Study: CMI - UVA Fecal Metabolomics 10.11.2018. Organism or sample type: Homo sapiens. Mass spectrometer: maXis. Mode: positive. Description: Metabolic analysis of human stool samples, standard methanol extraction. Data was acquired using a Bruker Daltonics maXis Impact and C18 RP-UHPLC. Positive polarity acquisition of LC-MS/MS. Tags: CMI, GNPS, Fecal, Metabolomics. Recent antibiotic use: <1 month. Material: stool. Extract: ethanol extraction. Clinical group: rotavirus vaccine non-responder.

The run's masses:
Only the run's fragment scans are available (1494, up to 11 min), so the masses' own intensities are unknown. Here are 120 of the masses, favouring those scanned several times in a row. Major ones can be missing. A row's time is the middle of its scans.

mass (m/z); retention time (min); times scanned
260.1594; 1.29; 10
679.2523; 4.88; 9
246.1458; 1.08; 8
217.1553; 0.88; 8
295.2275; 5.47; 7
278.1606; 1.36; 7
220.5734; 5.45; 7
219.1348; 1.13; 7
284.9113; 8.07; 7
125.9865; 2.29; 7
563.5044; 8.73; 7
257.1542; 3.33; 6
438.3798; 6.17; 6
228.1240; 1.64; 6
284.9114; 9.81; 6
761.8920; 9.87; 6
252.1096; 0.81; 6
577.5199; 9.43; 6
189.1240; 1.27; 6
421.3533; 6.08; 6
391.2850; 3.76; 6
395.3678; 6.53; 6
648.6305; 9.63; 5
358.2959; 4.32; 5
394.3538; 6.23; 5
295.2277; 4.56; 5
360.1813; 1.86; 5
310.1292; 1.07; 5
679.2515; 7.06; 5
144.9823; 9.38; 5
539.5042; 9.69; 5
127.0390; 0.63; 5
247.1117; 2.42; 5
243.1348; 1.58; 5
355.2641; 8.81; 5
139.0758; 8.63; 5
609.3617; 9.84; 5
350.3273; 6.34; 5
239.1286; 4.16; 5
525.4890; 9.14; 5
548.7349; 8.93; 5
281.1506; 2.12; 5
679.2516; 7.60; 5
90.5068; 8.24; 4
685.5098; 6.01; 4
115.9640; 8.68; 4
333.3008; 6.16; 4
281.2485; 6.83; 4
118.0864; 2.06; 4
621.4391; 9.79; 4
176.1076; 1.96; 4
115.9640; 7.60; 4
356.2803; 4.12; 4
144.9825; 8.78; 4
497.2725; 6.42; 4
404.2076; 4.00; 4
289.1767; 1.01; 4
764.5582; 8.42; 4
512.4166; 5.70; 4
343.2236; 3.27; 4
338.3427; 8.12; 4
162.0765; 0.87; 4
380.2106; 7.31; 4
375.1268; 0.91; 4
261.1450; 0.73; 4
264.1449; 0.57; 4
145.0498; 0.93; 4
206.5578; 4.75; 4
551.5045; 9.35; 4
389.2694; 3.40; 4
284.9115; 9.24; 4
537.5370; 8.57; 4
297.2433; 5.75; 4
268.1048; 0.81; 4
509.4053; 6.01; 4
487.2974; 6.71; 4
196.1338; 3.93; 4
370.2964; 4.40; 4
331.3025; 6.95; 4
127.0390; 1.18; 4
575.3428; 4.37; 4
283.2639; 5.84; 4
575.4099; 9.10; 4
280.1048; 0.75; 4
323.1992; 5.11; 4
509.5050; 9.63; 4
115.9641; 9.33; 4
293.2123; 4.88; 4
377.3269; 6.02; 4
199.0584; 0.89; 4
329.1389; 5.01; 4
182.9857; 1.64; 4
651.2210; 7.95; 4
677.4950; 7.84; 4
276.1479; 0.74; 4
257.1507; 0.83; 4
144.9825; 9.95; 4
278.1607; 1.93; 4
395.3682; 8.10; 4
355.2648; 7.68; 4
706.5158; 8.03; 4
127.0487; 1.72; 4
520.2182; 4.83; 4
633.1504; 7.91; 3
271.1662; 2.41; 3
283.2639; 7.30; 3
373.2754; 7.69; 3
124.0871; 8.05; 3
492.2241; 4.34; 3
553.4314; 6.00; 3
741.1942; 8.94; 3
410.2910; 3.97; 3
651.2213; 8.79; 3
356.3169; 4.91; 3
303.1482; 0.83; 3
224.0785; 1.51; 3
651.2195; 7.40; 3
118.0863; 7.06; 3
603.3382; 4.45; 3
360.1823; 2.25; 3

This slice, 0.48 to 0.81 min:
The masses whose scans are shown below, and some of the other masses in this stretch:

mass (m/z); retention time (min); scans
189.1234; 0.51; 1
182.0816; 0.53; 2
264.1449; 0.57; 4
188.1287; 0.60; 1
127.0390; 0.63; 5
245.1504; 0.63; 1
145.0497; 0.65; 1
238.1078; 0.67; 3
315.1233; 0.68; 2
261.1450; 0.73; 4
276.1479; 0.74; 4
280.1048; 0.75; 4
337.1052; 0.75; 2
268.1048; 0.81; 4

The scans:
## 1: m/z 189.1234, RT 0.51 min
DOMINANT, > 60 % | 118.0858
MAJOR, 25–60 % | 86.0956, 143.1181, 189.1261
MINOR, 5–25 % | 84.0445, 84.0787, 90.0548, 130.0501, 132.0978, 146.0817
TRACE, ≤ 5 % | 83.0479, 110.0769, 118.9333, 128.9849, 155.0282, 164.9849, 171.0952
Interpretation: Ion C8H17N2O3+, likely [M+H]+ of C8H16N2O3; structure open. (p = 0.98). Likely class: Carboxylic acids and derivatives.
Possible structures for C8H16N2O3 [M+H]+ (probability): Ala-Val, CC(N)C(=O)NC(C(=O)O)C(C)C (0.14); Gly-Ile, CCC(C)C(NC(=O)CN)C(=O)O (0.07); not listed (0.79)
Peak formulas, by exact mass: 84.0445 C4H6NO+ loss of C4H11NO2; 86.0956 C5H12N+ loss of C3H5NO3; 90.0548 C3H8NO2+ loss of C5H9NO; 118.0858 C5H12NO2+ loss of C3H5NO; 130.0501 C5H8NO3+ loss of C3H9N; 143.1181 C7H15N2O+ loss of CH2O2; 146.0817 C6H12NO3+ loss of C2H5N

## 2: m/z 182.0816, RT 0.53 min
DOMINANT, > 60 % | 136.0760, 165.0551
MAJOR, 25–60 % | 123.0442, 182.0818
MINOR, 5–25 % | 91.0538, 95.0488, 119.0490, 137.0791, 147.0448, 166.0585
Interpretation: Neutral formula C9H11NO3 ([M+H]+); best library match Tyrosine, SMILES Oc1ccc(CC(N)C(=O)O)cc1.
Peak formulas, by exact mass: 91.0538 C7H7+ loss of C2H5NO3; 95.0488 C6H7O+ loss of C3H5NO2; 119.0490 C8H7O+ loss of CH5NO2; 123.0442 C7H7O2+ loss of C2H5NO; 136.0760 C8H10NO+ loss of CH2O2; 147.0448 C9H7O2+ loss of H2O + NH3; 165.0551 C9H9O3+ loss of NH3; 182.0818 C9H12NO3+ (precursor)

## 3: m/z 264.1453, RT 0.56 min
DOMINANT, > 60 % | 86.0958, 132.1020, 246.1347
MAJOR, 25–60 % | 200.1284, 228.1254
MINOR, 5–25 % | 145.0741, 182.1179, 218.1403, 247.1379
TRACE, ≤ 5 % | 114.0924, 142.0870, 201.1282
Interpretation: Ion C11H22NO6+, likely [M+H]+ of C11H21NO6; structure open. A better scan would help confirm this. (p = 0.72).
Peak formulas, by exact mass: 86.0958 C5H12N+ loss of C6H10O6; 132.1020 C6H14NO2+ loss of C5H8O4; 142.0870 C7H12NO2+ loss of C4H10O4; 182.1179 C10H16NO2+; 200.1284 C10H18NO3+ loss of CH2O2 + H2O

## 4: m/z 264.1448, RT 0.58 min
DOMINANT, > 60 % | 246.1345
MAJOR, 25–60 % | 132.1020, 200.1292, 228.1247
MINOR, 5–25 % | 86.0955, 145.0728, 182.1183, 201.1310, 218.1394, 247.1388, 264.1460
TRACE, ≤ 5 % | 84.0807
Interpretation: Ion C11H22NO6+, likely [M+H]+ of C11H21NO6; structure open.

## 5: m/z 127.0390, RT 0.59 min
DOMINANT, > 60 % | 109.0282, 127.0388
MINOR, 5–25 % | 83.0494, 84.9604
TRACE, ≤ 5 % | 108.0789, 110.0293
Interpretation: Ion formula C6H7O3+; adduct and structure open. A better scan would help confirm this. (p = 0.98).
Peak formulas, by exact mass: 83.0494 C5H7O+ loss of CO2; 109.0282 C6H5O2+ loss of H2O; 127.0388 C6H7O3+ (precursor)

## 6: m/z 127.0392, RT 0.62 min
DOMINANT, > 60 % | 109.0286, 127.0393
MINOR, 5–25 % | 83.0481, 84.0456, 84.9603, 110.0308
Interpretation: Ion formula C6H7O3+; adduct and structure open. A better scan would help confirm this. (p = 0.98).
Peak formulas, by exact mass: 83.0481 C5H7O+ loss of CO2; 109.0286 C6H5O2+ loss of H2O; 127.0393 C6H7O3+ (precursor)

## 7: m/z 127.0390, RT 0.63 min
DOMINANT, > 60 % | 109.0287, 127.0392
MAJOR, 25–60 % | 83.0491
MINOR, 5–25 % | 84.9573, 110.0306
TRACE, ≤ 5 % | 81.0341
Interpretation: Ion formula C6H7O3+; adduct and structure open. A better scan would help confirm this. (p = 0.98).
Peak formulas, by exact mass: 81.0341 C5H5O+ loss of CH2O2; 83.0491 C5H7O+ loss of CO2; 109.0287 C6H5O2+ loss of H2O; 127.0392 C6H7O3+ (precursor)

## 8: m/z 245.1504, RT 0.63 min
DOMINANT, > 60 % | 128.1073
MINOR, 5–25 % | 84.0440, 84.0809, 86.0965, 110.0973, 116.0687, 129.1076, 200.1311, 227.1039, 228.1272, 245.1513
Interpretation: Ion C11H21N2O4+, likely [M+H]+ of C11H20N2O4; structure open. (p = 0.86). Likely class: Carboxylic acids and derivatives.
Possible structures for C11H20N2O4 [M+H]+ (probability): CC(=O)NCCCCCNC(=O)CCC(=O)O (in silico) (0.08); CC(=O)NCCCCCCC(=O)NCC(=O)O (in silico) (0.03); not listed (0.89)
Peak formulas, by exact mass: 84.0440 C4H6NO+ loss of C7H15NO3; 84.0809 C5H10N+ loss of C6H11NO4; 86.0965 C5H12N+ loss of C6H9NO4; 110.0973 C7H12N+ loss of C4H9NO4; 128.1073 C7H14NO+ loss of C4H7NO3; 245.1513 C11H21N2O4+ (precursor)

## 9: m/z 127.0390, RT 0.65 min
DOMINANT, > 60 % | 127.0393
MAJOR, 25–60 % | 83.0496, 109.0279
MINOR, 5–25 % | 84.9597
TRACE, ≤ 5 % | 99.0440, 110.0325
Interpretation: Ion formula C6H7O3+; adduct and structure open. A better scan would help confirm this. (p = 0.98).
Peak formulas, by exact mass: 83.0496 C5H7O+ loss of CO2; 99.0440 C5H7O2+ loss of CO; 109.0279 C6H5O2+ loss of H2O; 127.0393 C6H7O3+ (precursor)

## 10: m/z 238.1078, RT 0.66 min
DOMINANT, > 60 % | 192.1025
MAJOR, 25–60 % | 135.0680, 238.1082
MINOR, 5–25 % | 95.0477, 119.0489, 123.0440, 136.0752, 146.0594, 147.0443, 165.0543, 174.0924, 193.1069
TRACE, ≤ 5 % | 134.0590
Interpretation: Tentatively 3-(4-hydroxyphenyl)-2-(2-oxopropylamino)propanoic acid, CC(=O)CNC(Cc1ccc(O)cc1)C(=O)O (C12H15NO4, [M+H]+). (p = 0.64). Likely class: Carboxylic acids and derivatives.
Possible structures for C12H15NO4 [M+H]+ (probability): 3-(4-hydroxyphenyl)-2-(2-oxopropylamino)propanoic acid, CC(=O)CNC(Cc1ccc(O)cc1)C(=O)O (0.64); not listed (0.36)
Peak formulas, by exact mass: 119.0489 C8H7O+ loss of C4H9NO3; 123.0440 C7H7O2+ loss of C5H9NO2; 134.0590 C8H8NO+ loss of C4H8O3; 135.0680 C8H9NO+•; 136.0752 C8H10NO+ loss of C4H6O3; 146.0594 C9H8NO+ loss of C3H8O3; 147.0443 C9H7O2+ loss of C3H9NO2; 165.0543 C9H9O3+ loss of C3H7NO; 192.1025 C11H14NO2+ loss of CH2O2; 238.1082 C12H16NO4+ (precursor)

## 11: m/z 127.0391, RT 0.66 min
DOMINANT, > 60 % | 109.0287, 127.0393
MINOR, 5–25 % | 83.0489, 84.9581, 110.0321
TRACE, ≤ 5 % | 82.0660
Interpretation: Ion formula C6H7O3+; adduct and structure open. A better scan would help confirm this. (p = 0.98).
Peak formulas, by exact mass: 83.0489 C5H7O+ loss of CO2; 109.0287 C6H5O2+ loss of H2O; 127.0393 C6H7O3+ (precursor)

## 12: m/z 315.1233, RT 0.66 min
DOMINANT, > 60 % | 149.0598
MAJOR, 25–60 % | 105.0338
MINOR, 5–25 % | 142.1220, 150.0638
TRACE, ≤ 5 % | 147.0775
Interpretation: Likely Diethylene glycol dibenzoate, O=C(OCCOCCOC(=O)c1ccccc1)c1ccccc1 (C18H18O5, [M+H]+). A better scan would help confirm this. (p = 0.87).
Possible structures for C18H18O5 [M+H]+ (probability): Diethylene glycol dibenzoate, O=C(OCCOCCOC(=O)c1ccccc1)c1ccccc1 (0.87); not listed (0.13)
Peak formulas, by exact mass: 105.0338 C7H5O+ benzoyl; 149.0598 C9H9O2+ loss of C9H10O3

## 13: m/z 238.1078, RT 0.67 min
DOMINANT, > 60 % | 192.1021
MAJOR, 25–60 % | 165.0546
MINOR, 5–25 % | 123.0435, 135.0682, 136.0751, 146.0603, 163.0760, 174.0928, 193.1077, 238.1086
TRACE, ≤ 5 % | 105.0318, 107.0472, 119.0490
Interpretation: Tentatively 3-(4-hydroxyphenyl)-2-(2-oxopropylamino)propanoic acid, CC(=O)CNC(Cc1ccc(O)cc1)C(=O)O (C12H15NO4, [M+H]+). (p = 0.64). Likely class: Carboxylic acids and derivatives.
Possible structures for C12H15NO4 [M+H]+ (probability): 3-(4-hydroxyphenyl)-2-(2-oxopropylamino)propanoic acid, CC(=O)CNC(Cc1ccc(O)cc1)C(=O)O (0.64); not listed (0.36)
Peak formulas, by exact mass: 119.0490 C8H7O+ loss of C4H9NO3; 123.0435 C7H7O2+ loss of C5H9NO2; 135.0682 C8H9NO+•; 136.0751 C8H10NO+ loss of C4H6O3; 146.0603 C9H8NO+ loss of C3H8O3; 163.0760 C10H11O2+ loss of C2H5NO2; 165.0546 C9H9O3+ loss of C3H7NO; 192.1021 C11H14NO2+ loss of CH2O2; 238.1086 C12H16NO4+ (precursor)

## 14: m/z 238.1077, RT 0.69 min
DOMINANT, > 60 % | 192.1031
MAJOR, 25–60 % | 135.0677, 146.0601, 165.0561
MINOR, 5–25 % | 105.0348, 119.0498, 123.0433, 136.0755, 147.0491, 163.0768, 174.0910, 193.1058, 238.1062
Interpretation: Ion formula C12H16NO4+; adduct and structure open. A better scan would help confirm this.

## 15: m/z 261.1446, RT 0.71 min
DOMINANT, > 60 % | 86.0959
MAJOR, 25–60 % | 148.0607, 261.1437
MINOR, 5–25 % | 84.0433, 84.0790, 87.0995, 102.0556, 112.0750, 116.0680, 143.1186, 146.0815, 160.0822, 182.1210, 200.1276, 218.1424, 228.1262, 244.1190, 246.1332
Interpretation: Ion C11H21N2O5+, likely [M+H]+ of C11H20N2O5; structure open. (p = 0.80). Likely class: Carboxylic acids and derivatives.
Peak formulas, by exact mass: 86.0959 C5H12N+ loss of C6H9NO5; 102.0556 C4H8NO2+ loss of C7H13NO3; 112.0750 C6H10NO+ loss of C5H11NO4; 143.1186 C7H15N2O+ loss of C4H6O4; 146.0815 C6H12NO3+ loss of C5H9NO2; 148.0607 C5H10NO4+ loss of C6H11NO; 200.1276 C10H18NO3+ loss of CH3NO2; 261.1437 C11H21N2O5+ (precursor)

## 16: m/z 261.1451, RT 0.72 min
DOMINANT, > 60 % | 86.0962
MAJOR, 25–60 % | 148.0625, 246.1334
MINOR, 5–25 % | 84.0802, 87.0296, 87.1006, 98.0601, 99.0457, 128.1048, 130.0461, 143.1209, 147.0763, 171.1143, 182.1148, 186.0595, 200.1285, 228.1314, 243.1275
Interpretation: Ion C11H21N2O5+, likely [M+H]+ of C11H20N2O5; structure open. (p = 0.81).
Peak formulas, by exact mass: 84.0802 C5H10N+ loss of C6H11NO5; 86.0962 C5H12N+ loss of C6H9NO5; 98.0601 C5H8NO+ loss of C6H13NO4; 147.0763 C5H11N2O3+ loss of C6H10O2; 148.0625 C8H8N2O+•; 200.1285 C10H18NO3+ loss of CH3NO2

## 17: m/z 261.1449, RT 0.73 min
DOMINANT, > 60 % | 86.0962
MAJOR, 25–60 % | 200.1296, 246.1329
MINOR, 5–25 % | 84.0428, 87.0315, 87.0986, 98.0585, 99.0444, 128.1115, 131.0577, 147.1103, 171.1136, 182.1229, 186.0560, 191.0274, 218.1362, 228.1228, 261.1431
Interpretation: Tentatively Leu-Glu, CC(C)CC(N)C(=O)NC(CCC(=O)O)C(=O)O or a related isomer (C11H20N2O5, [M+H]+). (p = 0.58). Likely class: Carboxylic acids and derivatives.
Peak formulas, by exact mass: 86.0962 C5H12N+ loss of C6H9NO5; 99.0444 C5H7O2+ loss of C6H14N2O3; 171.1136 C8H15N2O2+ loss of C3H6O3; 261.1431 C11H21N2O5+ (precursor)

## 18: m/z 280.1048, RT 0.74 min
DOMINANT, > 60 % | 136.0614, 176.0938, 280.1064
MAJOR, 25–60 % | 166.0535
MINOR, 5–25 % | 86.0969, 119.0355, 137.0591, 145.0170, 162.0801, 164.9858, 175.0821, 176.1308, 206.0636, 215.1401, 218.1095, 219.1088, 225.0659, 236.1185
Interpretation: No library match. No confident formula. Low-mass fragments fit 136.0614 C5H6N5+, 86.0969 C5H12N+. Commonly read as 136.0614 (protonated adenine), though other structures fit.

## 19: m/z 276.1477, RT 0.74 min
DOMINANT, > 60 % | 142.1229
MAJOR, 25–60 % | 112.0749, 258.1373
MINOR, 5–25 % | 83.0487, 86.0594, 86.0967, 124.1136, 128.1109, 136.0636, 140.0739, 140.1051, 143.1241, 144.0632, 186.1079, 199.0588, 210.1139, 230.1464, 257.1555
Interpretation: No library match. No confident formula. Mass differences fit H2O to 258.1373. Low-mass fragments fit 142.1229 C8H16NO+, 86.0967 C5H12N+, 86.0594 C4H8NO+.

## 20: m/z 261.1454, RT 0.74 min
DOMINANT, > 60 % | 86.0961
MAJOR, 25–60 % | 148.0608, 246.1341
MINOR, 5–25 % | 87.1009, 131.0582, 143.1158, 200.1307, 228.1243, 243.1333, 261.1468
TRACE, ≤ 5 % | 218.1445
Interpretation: Ion C11H21N2O5+, likely [M+H]+ of C11H20N2O5; structure open. (p = 0.80). Likely class: Carboxylic acids and derivatives.
Peak formulas, by exact mass: 86.0961 C5H12N+ loss of C6H9NO5; 148.0608 C5H10NO4+ loss of C6H11NO; 243.1333 C11H19N2O4+ loss of H2O; 261.1468 C11H21N2O5+ (precursor)

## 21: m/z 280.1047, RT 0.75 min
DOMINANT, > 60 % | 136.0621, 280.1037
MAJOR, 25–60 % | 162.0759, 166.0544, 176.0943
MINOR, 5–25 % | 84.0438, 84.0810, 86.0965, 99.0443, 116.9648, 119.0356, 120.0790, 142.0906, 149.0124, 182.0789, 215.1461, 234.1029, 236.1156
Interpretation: Ion formula C11H14N5O4+; adduct and structure open. (p = 0.93).
Possible structures for C11H13N5O4 [M+H]+ (probability): decoyinine, C=C1OC(CO)(n2cnc3c(N)ncnc32)C(O)C1O (0.14); CC(Nc1[nH]cnc2ncnc1-2)C1OC1(CO)C(=O)O (in silico) (0.05); Nc1ncnc2c1ncn2C12COCC(O1)C(O)C2O (0.04); not listed (0.77)
Peak formulas, by exact mass: 84.0438 C4H6NO+ loss of C7H8N4O3; 84.0810 C5H10N+ loss of C6H4N4O4; 99.0443 C5H7O2+ loss of C6H7N5O2; 119.0356 C5H3N4+ loss of C6H11NO4; 136.0621 C5H6N5+ loss of C6H8O4; 176.0943 C10H12N2O+•; 182.0789 C7H10N4O2+•; 280.1037 C11H14N5O4+ (precursor)

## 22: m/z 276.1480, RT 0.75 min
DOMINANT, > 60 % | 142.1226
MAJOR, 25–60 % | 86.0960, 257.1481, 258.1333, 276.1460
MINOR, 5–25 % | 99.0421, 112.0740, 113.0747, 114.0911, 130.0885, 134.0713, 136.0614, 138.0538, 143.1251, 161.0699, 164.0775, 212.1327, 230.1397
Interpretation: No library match. No confident formula. Mass differences fit C6H10O4 to 130.0885. Low-mass fragments fit 142.1226 C8H16NO+, 134.0713 C7H8N3+, 114.0911 C6H12NO+, 86.0960 C5H12N+. Commonly read as 86.0960 (leucine or isoleucine immonium), though other structures fit.

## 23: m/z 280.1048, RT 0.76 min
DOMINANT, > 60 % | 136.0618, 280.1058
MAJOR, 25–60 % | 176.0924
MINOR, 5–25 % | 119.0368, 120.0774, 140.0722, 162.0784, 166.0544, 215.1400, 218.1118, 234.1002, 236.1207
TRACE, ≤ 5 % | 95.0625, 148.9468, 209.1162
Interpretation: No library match. Candidate ion formulas, none certain: C11H14N5O4+ 0.52. If right, neutral C11H13N5O4, [M+H]+. Assuming C11H14N5O4+: assigned ions: 136.0618 C5H6N5+, 120.0774 C3H10N3O2+.

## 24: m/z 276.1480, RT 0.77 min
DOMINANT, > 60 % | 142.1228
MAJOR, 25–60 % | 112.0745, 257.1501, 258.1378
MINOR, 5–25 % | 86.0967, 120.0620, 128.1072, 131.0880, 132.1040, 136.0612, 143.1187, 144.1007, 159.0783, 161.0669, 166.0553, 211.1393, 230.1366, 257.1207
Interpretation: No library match. No confident formula. Low-mass fragments fit 142.1228 C8H16NO+, 128.1072 C7H14NO+, 86.0967 C5H12N+. Commonly read as 86.0967 (leucine or isoleucine immonium), though other structures fit.

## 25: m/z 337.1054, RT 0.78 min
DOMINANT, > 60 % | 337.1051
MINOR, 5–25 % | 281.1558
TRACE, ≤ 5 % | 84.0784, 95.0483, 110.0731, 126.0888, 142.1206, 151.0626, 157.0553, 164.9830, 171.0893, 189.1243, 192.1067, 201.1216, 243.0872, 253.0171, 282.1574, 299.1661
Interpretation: Ion formula C18H18NaO5+; adduct and structure open. This ion alone may not settle the call.

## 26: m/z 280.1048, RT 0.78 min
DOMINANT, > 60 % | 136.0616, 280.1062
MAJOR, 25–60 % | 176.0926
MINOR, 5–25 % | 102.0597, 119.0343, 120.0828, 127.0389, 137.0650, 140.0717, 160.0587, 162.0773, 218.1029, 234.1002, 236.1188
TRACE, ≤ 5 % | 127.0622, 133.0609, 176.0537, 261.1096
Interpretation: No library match. Candidate ion formulas, none certain: C11H14N5O4+ 0.83. If right, neutral C11H13N5O4, [M+H]+. Assuming C11H14N5O4+: assigned ions: 218.1029 C10H12N5O+, 176.0926 C8H10N5+, 162.0773 C7H8N5+, 136.0616 C5H6N5+, 133.0609 C4H9N2O3+, 127.0622 C4H7N4O+, 127.0389 C6H7O3+.

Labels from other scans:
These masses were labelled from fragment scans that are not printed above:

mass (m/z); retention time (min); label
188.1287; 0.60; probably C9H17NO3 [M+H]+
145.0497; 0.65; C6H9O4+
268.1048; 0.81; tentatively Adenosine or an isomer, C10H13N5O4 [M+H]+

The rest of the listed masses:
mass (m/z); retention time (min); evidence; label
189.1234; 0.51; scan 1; probably C8H16N2O3 [M+H]+
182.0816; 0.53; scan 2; putatively Tyrosine, C9H11NO3 [M+H]+
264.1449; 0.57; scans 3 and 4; probably C11H21NO6 [M+H]+
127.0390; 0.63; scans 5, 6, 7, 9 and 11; probably C6H7O3+
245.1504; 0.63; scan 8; probably C11H20N2O4 [M+H]+
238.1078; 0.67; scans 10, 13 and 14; tentatively 3-(4-hydroxyphenyl)-2-(2-oxopropylamino)propanoic acid, C12H15NO4 [M+H]+
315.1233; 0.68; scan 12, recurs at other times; likely Diethylene glycol dibenzoate, C18H18O5 [M+H]+, usually a lab contaminant (perhaps background, or a peak's tail)
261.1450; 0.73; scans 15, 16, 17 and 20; tentatively Leu-Glu or an isomer, C11H20N2O5 [M+H]+
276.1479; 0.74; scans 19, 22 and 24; unknown
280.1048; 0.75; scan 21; C11H14N5O4+
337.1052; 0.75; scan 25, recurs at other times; probably C18H18NaO5+ (perhaps background, or a peak's tail)